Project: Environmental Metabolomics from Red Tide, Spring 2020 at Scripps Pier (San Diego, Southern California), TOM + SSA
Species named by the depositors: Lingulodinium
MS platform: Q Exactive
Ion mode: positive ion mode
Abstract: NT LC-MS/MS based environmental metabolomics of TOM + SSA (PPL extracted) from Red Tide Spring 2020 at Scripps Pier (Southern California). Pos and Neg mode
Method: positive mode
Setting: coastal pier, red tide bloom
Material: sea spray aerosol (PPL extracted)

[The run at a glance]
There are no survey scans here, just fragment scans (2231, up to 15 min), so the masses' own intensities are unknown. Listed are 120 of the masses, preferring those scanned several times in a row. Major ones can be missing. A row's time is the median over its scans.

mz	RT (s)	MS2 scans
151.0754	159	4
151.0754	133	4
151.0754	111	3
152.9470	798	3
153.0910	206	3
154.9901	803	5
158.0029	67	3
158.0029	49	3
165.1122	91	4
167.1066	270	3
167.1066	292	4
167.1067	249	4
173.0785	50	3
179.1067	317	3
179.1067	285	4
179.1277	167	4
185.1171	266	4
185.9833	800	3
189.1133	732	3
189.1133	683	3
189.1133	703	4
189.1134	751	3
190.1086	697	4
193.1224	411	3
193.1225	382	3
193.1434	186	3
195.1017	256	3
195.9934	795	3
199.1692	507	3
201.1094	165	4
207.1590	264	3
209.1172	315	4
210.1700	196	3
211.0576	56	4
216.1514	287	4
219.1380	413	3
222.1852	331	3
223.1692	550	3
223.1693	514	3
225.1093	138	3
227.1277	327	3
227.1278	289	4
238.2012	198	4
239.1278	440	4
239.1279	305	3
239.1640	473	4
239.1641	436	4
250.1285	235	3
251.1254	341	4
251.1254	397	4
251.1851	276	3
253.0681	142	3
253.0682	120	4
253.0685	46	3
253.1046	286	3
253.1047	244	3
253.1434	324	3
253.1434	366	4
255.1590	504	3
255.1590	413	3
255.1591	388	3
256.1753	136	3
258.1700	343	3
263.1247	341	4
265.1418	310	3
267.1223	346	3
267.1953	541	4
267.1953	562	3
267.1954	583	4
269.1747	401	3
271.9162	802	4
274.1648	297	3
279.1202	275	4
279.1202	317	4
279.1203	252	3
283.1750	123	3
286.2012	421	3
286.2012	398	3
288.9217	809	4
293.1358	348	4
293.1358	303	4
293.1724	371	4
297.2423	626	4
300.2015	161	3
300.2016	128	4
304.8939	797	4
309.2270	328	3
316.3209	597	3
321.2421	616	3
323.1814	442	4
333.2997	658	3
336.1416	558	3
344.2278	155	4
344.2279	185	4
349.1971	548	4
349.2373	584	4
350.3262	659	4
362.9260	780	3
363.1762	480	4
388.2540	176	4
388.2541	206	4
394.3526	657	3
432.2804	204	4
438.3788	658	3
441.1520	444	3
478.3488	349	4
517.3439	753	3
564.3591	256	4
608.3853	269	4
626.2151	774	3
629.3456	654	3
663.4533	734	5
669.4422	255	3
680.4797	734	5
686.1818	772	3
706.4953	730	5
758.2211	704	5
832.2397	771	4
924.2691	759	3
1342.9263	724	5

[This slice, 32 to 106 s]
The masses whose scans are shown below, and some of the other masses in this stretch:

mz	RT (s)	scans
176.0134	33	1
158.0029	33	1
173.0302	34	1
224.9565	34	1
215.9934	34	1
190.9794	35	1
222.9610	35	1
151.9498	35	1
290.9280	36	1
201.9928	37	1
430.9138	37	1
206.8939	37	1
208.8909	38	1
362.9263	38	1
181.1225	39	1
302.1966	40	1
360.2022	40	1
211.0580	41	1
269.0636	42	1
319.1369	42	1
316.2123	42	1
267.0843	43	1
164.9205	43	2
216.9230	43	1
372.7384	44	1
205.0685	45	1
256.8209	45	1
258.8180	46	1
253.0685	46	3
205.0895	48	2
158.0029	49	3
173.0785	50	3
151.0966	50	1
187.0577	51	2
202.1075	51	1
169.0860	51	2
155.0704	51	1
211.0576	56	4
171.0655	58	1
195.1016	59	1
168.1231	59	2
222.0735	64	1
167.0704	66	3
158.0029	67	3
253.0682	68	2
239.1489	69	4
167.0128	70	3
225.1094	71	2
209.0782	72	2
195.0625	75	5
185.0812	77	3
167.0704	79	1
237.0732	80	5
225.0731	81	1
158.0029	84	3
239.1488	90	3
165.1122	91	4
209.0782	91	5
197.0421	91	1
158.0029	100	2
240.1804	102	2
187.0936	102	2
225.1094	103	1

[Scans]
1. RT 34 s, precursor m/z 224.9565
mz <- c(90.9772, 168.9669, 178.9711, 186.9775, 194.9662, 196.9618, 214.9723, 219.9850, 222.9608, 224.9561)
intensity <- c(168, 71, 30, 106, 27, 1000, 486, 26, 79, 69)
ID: Likely inorganic or metal-containing ion.

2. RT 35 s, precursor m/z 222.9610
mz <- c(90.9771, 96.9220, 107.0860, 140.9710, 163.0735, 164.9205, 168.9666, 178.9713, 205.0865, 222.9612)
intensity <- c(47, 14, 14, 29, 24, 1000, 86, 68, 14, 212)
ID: Likely inorganic or metal-containing ion.

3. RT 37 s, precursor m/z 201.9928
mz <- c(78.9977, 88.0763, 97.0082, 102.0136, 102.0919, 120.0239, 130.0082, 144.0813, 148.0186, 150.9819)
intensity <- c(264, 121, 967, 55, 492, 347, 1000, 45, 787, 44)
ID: Formula: undetermined. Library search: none.

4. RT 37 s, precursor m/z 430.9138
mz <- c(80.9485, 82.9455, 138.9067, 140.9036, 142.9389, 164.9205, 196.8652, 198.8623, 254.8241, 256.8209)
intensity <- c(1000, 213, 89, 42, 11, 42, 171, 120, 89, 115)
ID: Likely salt cluster ion.

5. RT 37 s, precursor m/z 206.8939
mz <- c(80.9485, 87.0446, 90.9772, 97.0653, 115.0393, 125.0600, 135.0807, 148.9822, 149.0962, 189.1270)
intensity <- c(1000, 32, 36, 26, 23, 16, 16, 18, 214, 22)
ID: Reads as salt cluster ion (CHO2Cl2Na4+).

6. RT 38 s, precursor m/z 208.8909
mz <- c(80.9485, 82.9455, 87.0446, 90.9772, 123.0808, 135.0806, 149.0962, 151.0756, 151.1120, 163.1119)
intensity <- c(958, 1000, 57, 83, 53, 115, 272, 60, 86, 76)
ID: Formula: undetermined. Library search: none.

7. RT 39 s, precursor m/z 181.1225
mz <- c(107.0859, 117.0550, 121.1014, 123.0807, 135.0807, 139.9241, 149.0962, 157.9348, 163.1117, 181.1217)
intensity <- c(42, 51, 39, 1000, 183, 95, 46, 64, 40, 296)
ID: Ion formula C11H17O2+; adduct and structure open.
Annotated peaks: 107.0859 C8H11+ (C3H6O2 lost); 149.0962 C10H13O+ (CH4O lost); 181.1217 precursor

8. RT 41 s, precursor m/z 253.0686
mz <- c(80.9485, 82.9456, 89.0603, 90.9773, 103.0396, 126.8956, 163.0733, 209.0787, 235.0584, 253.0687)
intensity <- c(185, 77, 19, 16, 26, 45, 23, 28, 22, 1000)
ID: Precursor loses H2O to 235.0584, CO2 to 209.0787. Low-mass fragments fit 103.0396 C4H7O3+, 89.0603 C4H9O2+. Formula: undetermined. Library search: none.

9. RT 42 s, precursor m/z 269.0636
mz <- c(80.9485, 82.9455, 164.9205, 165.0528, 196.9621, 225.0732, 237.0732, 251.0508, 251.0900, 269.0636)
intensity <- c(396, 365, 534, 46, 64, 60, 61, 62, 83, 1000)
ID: Best ion formula, uncertain: C10H14NaO7+. This scan alone may not settle the call.

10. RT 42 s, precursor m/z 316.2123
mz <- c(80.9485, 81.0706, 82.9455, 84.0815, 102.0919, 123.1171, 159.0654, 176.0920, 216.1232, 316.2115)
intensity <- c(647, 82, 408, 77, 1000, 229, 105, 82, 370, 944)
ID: Best ion formula, uncertain: C16H30NO5+.
Chance of each structure for C16H29NO5 [M+H]+: COC(=O)CCC(=O)OCCN1C(C)(C)CC(O)CC1(C)C (0.14); C=C(CC(=O)OC)OOCCN1C(C)(C)CC(O)CC1(C)C (0.10); CC1(C)CC(O)CC(C)(C)N1CCOC(=O)CCCC(=O)O (in silico) (0.05); other (0.71)
Annotated peaks: 81.0706 C6H9+; 84.0815 C5H10N+; 102.0919 C5H12NO+; 123.1171 C9H15+; 159.0654 C7H11O4+; 176.0920 C7H14NO4+; 216.1232 C10H18NO4+; 316.2115 precursor

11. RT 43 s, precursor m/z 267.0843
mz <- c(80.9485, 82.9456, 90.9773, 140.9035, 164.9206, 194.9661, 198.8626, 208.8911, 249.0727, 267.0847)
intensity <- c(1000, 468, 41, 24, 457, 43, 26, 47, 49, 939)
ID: Best ion formula, uncertain: C11H16NaO6+. This scan alone may not settle the call. Much of the strong signal is not assigned to this ion.

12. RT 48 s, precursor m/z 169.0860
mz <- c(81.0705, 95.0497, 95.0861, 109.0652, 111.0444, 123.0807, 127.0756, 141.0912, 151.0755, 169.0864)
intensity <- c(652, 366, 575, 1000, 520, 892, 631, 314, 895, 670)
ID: Ion formula C9H13O3+; adduct and structure open.
Annotated peaks: 81.0705 C6H9+ (C3H4O3 lost); 95.0497 C6H7O+ (C3H6O2 lost); 95.0861 C7H11+ (C2H2O3 lost); 109.0652 C7H9O+ (C2H4O2 lost); 111.0444 C6H7O2+ (C3H6O lost); 127.0756 C7H11O2+ (C2H2O lost); 141.0912 C8H13O2+ (CO lost); 151.0755 C9H11O2+ (H2O lost); 169.0864 precursor

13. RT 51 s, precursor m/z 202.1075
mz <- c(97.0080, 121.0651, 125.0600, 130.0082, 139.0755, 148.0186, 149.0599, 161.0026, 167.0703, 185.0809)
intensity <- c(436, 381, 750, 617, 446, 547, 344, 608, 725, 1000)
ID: Ion C9H16NO4+, likely [M+NH4]+ of C9H12O4; structure open.
Annotated peaks: 121.0651 C8H9O+; 125.0600 C7H9O2+ (C2H7NO2 lost); 139.0755 C8H11O2+ (CH5NO2 lost); 149.0599 C9H9O2+ (2 H2O + NH3 lost); 167.0703 C9H11O3+ (H2O + NH3 lost); 185.0809 C9H13O4+ (NH3 lost)

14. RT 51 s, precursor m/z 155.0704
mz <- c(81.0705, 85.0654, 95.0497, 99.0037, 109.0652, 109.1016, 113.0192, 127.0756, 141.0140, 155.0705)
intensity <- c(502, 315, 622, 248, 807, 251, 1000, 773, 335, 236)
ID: Ion formula C8H11O3+; adduct and structure open.
Annotated peaks: 81.0705 C6H9+ (C2H2O3 lost); 85.0654 C5H9O+ (C3H2O2 lost); 95.0497 C6H7O+ (C2H4O2 lost); 109.0652 C7H9O+ (CH2O2 lost); 127.0756 C7H11O2+ (CO lost); 155.0705 precursor

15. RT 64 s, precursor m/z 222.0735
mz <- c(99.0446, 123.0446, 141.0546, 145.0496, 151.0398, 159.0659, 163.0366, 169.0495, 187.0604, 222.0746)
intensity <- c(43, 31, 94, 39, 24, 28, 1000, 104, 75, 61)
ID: Best ion formula, uncertain: C9H13NNaO4+.
Annotated peaks: 99.0446 C5H7O2+; 141.0546 C7H9O3+ (C2H4NNaO lost); 163.0366 C7H8NaO3+ (C2H5NO lost); 169.0495 C8H9O4+ (CH4NNa lost); 222.0746 precursor

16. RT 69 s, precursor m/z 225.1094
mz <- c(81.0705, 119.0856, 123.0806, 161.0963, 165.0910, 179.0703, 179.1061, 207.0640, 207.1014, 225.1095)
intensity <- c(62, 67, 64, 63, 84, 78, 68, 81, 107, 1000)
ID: Best ion formula, uncertain: C10H18NaO4+. This scan alone may not settle the call.
Annotated peaks: 81.0705 C6H9+; 119.0856 C9H11+; 165.0910 C10H13O2+; 225.1095 precursor

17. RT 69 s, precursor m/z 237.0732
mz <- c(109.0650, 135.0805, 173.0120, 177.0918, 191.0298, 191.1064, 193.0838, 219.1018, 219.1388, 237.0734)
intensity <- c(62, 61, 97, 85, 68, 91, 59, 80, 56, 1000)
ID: Ion C10H14NaO5+, likely [M+Na]+ of C10H14O5; structure open.
Annotated peaks: 109.0650 C7H9O+; 193.0838 C9H14NaO3+ (CO2 lost); 237.0734 precursor

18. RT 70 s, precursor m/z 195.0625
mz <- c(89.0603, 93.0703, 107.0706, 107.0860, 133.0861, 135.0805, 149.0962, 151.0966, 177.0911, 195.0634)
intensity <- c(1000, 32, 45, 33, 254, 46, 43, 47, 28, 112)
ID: Best ion formula, uncertain: C8H12NaO4+. The call may need more than this one scan.
Annotated peaks: 89.0603 C4H9O2+; 107.0706 C4H11O3+ (C4HNaO lost); 195.0634 precursor

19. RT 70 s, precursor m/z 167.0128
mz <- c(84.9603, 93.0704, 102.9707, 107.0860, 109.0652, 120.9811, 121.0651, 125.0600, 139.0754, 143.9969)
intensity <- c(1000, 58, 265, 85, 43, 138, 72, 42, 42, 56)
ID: Likely inorganic or metal-containing ion.

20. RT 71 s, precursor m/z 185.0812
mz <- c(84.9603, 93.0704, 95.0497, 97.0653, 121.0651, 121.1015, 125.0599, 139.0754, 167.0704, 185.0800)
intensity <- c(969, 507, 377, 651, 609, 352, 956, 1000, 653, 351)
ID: Ion C9H13O4+, likely [M+H]+ of C9H12O4; structure open.
Annotated peaks: 93.0704 C7H9+ (C2H4O4 lost); 95.0497 C6H7O+ (C3H6O3 lost); 97.0653 C6H9O+ (C3H4O3 lost); 121.0651 C8H9O+ (CH2O2 + H2O lost); 125.0599 C7H9O2+ (C2H4O2 lost); 139.0754 C8H11O2+ (CH2O2 lost); 167.0704 C9H11O3+ (H2O lost); 185.0800 precursor

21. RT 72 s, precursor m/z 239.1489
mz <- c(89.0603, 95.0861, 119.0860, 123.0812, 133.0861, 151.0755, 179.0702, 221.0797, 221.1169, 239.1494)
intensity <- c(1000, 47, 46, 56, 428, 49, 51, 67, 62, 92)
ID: [M+H]+ of C10H22O6, probably pentaethylene glycol, OCCOCCOCCOCCOCCO. Class: Organooxygen compounds.
Chance of each structure for C10H22O6 [M+H]+: pentaethylene glycol, OCCOCCOCCOCCOCCO (0.84); other (0.16)
Annotated peaks: 89.0603 C4H9O2+ (piece *CCOCCO); 95.0861 C7H11+; 119.0860 C9H11+; 151.0755 C9H11O2+; 239.1494 precursor

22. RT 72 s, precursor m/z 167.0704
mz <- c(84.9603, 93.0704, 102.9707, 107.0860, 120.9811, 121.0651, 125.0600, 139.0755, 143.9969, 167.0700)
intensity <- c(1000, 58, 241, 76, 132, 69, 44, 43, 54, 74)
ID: Ion C9H11O3+, likely [M+H]+ of C9H10O3; structure open. Much of the strong signal is not assigned to this ion.

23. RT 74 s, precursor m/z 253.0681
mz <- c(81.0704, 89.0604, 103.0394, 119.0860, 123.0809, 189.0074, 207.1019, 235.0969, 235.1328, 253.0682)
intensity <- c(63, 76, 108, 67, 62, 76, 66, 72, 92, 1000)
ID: Ion C10H14NaO6+, likely [M+Na]+ of C10H14O6; structure open. This scan alone may not settle the call.
Annotated peaks: 81.0704 C6H9+; 89.0604 C4H9O2+; 103.0394 C4H7O3+; 253.0682 precursor

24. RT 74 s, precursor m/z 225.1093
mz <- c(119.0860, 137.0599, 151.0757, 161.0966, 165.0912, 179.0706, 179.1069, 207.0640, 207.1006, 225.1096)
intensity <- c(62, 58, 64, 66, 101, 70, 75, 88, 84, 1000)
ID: Ion C10H18NaO4+, likely [M+Na]+ of C10H18O4; structure open.
Annotated peaks: 119.0860 C9H11+; 137.0599 C8H9O2+; 151.0757 C9H11O2+; 165.0912 C10H13O2+; 207.1006 C10H16NaO3+ (H2O lost); 225.1096 precursor

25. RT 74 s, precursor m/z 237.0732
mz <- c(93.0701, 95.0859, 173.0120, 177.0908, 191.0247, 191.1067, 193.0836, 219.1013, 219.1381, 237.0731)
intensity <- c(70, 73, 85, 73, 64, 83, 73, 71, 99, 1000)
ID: Ion C10H14NaO5+, likely [M+Na]+ of C10H14O5; structure open. This scan alone may not settle the call.
Annotated peaks: 93.0701 C7H9+; 95.0859 C7H11+; 193.0836 C9H14NaO3+ (CO2 lost); 237.0731 precursor

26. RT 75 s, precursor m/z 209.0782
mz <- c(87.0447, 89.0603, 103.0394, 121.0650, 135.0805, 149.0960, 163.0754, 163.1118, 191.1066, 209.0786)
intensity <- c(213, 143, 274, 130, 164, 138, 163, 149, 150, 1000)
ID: Best ion formula, uncertain: C9H14NaO4+. The call may need more than this one scan.
Annotated peaks: 87.0447 C4H7O2+; 89.0603 C4H9O2+; 103.0394 C4H7O3+; 121.0650 C8H9O+; 209.0786 precursor

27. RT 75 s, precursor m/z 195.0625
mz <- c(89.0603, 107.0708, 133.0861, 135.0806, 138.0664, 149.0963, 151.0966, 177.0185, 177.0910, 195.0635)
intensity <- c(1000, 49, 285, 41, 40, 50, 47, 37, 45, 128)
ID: Best ion formula, uncertain: C8H12NaO4+. The call may need more than this one scan.
Annotated peaks: 89.0603 C4H9O2+; 107.0708 C4H11O3+ (C4HNaO lost); 195.0635 precursor

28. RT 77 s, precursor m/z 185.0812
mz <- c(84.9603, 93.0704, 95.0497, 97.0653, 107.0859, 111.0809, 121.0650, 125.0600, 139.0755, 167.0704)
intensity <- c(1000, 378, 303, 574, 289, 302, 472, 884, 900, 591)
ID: Ion C9H13O4+, likely [M+H]+ of C9H12O4; structure open.
Annotated peaks: 93.0704 C7H9+ (C2H4O4 lost); 95.0497 C6H7O+ (C3H6O3 lost); 97.0653 C6H9O+ (C3H4O3 lost); 107.0859 C8H11+ (CH2O4 lost); 111.0809 C7H11O+ (C2H2O3 lost); 121.0650 C8H9O+ (CH2O2 + H2O lost); 125.0600 C7H9O2+ (C2H4O2 lost); 139.0755 C8H11O2+ (CH2O2 lost); 167.0704 C9H11O3+ (H2O lost)

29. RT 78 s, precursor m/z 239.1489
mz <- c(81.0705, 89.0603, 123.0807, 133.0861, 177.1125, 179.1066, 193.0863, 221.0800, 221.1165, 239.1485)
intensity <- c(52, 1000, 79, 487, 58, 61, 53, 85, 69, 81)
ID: [M+H]+ of C10H22O6; a weak lead is pentaethylene glycol, OCCOCCOCCOCCOCCO or something close to it.
Chance of each structure for C10H22O6 [M+H]+: pentaethylene glycol, OCCOCCOCCOCCOCCO (0.43); other (0.57)
Annotated peaks: 81.0705 C6H9+; 89.0603 C4H9O2+; 177.1125 C8H17O4+ (C2H6O2 lost); 239.1485 precursor

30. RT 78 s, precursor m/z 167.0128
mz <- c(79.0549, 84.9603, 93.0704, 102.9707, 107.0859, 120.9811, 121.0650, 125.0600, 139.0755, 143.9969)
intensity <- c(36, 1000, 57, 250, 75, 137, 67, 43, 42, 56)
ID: Likely inorganic or metal-containing ion.

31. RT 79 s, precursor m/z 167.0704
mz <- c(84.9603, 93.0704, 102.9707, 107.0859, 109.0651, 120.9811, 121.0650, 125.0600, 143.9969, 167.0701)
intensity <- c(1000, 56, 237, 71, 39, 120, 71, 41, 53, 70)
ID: Ion C9H11O3+, likely [M+H]+ of C9H10O3; structure open. Much of the strong signal is not assigned to this ion.

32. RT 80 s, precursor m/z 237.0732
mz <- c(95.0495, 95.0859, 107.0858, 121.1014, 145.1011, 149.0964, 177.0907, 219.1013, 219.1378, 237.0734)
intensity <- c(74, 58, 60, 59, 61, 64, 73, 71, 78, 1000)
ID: Ion C10H14NaO5+, likely [M+Na]+ of C10H14O5; structure open.
Annotated peaks: 95.0495 C6H7O+; 95.0859 C7H11+; 107.0858 C8H11+; 237.0734 precursor

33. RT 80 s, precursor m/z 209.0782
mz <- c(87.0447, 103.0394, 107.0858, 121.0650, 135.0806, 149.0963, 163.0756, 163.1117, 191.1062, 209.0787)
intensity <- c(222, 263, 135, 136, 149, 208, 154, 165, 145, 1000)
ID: Best ion formula, uncertain: C9H14NaO4+. The call may need more than this one scan.
Annotated peaks: 87.0447 C4H7O2+; 103.0394 C4H7O3+; 107.0858 C8H11+; 121.0650 C8H9O+; 209.0787 precursor

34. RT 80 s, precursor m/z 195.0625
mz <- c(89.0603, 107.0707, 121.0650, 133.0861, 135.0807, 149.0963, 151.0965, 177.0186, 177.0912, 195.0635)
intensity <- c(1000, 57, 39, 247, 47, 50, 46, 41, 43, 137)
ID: Best ion formula, uncertain: C8H12NaO4+. The call may need more than this one scan.
Annotated peaks: 89.0603 C4H9O2+; 107.0707 C4H11O3+ (C4HNaO lost); 195.0635 precursor

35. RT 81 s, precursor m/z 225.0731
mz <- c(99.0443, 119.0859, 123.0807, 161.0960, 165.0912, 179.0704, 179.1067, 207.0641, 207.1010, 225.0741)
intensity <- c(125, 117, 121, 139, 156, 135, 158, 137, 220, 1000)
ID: Best ion formula, uncertain: C9H14NaO5+.
Annotated peaks: 99.0443 C5H7O2+; 207.0641 C9H12NaO4+ (H2O lost); 225.0741 precursor

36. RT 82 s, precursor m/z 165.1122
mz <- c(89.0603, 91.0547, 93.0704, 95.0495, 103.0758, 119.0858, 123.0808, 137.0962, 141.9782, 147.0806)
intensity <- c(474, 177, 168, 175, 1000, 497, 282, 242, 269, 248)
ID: [M+H]+ of C7H16O4; a weak lead is Triethylene glycol monomethyl ether, COCCOCCOCCO or something close to it.

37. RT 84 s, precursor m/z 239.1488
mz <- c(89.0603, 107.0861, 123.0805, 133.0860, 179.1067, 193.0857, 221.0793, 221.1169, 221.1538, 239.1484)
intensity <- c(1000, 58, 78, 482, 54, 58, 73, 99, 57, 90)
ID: [M+H]+ of C10H22O6, probably pentaethylene glycol, OCCOCCOCCOCCOCCO. Class: Organooxygen compounds.
Chance of each structure for C10H22O6 [M+H]+: pentaethylene glycol, OCCOCCOCCOCCOCCO (0.81); other (0.19)
Annotated peaks: 89.0603 C4H9O2+ (piece *CCOCCO); 107.0861 C8H11+; 239.1484 precursor

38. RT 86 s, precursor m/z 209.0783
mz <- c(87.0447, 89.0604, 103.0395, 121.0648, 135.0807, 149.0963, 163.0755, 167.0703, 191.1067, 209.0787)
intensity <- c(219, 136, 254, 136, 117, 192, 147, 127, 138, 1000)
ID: Best ion formula, uncertain: C9H14NaO4+. The call may need more than this one scan.
Annotated peaks: 87.0447 C4H7O2+; 89.0604 C4H9O2+; 103.0395 C4H7O3+; 121.0648 C8H9O+; 167.0703 C9H11O3+; 209.0787 precursor

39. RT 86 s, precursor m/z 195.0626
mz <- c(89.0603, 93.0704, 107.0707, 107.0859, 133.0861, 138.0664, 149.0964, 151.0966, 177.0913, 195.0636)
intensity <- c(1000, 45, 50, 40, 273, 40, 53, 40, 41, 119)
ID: Best ion formula, uncertain: C6H15N2OS2+. This scan alone may not settle the call. Much of the strong signal is not assigned to this ion.

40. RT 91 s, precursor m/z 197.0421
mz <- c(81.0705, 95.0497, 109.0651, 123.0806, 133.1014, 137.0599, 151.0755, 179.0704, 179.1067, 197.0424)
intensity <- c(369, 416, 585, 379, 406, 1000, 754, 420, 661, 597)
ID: Best ion formula, uncertain: C7H10NaO5+. Much of the strong signal is not assigned to this ion.

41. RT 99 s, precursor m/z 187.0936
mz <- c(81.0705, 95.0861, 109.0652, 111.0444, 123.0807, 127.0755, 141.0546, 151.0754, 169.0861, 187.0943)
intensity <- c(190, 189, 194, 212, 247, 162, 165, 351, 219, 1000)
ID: Ion formula C7H16NaO4+; adduct and structure open. This ion alone may not settle the call.

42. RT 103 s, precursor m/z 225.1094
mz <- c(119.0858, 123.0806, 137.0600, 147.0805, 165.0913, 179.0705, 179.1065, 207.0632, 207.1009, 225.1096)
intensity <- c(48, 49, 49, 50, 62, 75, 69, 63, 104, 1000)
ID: Best ion formula, uncertain: C10H18NaO4+. The call may need more than this one scan.
Annotated peaks: 119.0858 C9H11+; 137.0600 C8H9O2+; 147.0805 C10H11O+; 165.0913 C10H13O2+; 225.1096 precursor

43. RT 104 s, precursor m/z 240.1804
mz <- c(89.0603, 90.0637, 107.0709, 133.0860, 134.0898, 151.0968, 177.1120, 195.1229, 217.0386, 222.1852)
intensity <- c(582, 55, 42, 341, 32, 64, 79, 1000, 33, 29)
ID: [M+NH4]+ of C10H22O5, probably 3,6,9,12-Tetraoxatetradecan-1-ol, CCOCCOCCOCCOCCO. Class: Organooxygen compounds.
Chance of each structure for C10H22O5 [M+NH4]+: 3,6,9,12-Tetraoxatetradecan-1-ol, CCOCCOCCOCCOCCO (0.72); other (0.28)
Annotated peaks: 89.0603 C4H9O2+; 107.0709 C4H11O3+ (piece *OCCOCCO); 151.0968 C6H15O4+ (piece *OCCOCCOCCO); 177.1120 C8H17O4+; 195.1229 C8H19O5+ (C2H7N lost)

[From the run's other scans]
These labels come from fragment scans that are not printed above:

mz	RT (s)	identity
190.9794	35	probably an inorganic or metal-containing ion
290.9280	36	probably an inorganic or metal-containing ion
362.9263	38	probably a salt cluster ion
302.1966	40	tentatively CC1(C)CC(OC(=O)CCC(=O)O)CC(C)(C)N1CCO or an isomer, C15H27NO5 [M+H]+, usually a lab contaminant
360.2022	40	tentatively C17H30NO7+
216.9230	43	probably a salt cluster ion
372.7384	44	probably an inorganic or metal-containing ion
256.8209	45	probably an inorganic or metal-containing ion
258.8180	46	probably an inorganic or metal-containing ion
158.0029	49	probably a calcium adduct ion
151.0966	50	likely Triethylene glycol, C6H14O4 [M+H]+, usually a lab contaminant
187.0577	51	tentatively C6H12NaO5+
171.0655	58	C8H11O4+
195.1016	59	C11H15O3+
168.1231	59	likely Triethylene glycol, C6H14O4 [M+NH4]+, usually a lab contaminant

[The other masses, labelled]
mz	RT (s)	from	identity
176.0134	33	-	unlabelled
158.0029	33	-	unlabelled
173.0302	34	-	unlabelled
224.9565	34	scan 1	probably an inorganic or metal-containing ion
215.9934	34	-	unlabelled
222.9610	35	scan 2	probably an inorganic or metal-containing ion
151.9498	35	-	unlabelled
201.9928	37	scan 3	unlabelled
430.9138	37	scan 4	probably a salt cluster ion
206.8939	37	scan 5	probably a salt cluster ion
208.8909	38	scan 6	unlabelled
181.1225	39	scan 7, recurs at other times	C11H17O2+ (perhaps background, or a peak's tail)
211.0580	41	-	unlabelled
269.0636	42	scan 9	tentatively C10H14NaO7+
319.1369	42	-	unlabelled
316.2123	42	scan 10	tentatively C16H30NO5+
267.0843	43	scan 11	tentatively C11H16NaO6+ (the spectrum may be mixed)
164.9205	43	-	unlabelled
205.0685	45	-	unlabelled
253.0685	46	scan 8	unlabelled
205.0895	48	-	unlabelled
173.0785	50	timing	probably [M+Na]+ of the molecule that gives 151.0966 (likely Triethylene glycol), usually a lab contaminant
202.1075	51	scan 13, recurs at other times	probably C9H12O4 [M+NH4]+ (perhaps background, or a peak's tail)
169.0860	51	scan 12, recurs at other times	C9H13O3+ (perhaps background, or a peak's tail)
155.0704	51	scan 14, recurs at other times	C8H11O3+ (perhaps background, or a peak's tail)
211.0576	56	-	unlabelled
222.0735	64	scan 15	tentatively C9H13NNaO4+
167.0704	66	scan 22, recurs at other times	probably C9H10O3 [M+H]+ (the spectrum may be mixed) (perhaps background, or a peak's tail)
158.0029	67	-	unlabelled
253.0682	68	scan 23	probably C10H14O6 [M+Na]+
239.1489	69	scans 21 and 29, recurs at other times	likely pentaethylene glycol, C10H22O6 [M+H]+, usually a lab contaminant (perhaps background, or a peak's tail)
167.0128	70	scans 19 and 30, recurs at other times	probably an inorganic or metal-containing ion (perhaps background, or a peak's tail)
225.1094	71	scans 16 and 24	probably C10H18O4 [M+Na]+
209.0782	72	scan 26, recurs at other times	tentatively C9H14NaO4+ (perhaps background, or a peak's tail)
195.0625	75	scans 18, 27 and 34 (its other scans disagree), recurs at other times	tentatively C8H12NaO4+ (perhaps background, or a peak's tail)
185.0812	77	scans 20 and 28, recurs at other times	probably C9H12O4 [M+H]+ (perhaps background, or a peak's tail)
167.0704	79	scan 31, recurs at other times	probably C9H10O3 [M+H]+ (the spectrum may be mixed) (perhaps background, or a peak's tail)
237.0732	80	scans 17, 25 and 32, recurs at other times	probably C10H14O5 [M+Na]+ (perhaps background, or a peak's tail)
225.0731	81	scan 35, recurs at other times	tentatively C9H14NaO5+ (perhaps background, or a peak's tail)
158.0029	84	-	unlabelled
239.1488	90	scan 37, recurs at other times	likely pentaethylene glycol, C10H22O6 [M+H]+, usually a lab contaminant (perhaps background, or a peak's tail)
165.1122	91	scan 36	tentatively Triethylene glycol monomethyl ether or an isomer, C7H16O4 [M+H]+, usually a lab contaminant
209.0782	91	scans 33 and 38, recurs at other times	tentatively C9H14NaO4+ (perhaps background, or a peak's tail)
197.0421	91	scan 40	tentatively C7H10NaO5+ (the spectrum may be mixed)
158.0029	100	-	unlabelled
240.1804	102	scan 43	likely 3,6,9,12-Tetraoxatetradecan-1-ol, C10H22O5 [M+NH4]+, usually a lab contaminant
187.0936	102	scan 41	probably C7H16NaO4+
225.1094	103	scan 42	tentatively C10H18NaO4+

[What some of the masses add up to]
- At 50 s, 2 masses probably come from one molecule, likely Triethylene glycol (C6H14O4), usually a lab contaminant: 151.0966 [M+H]+ and 173.0785 [M+Na]+.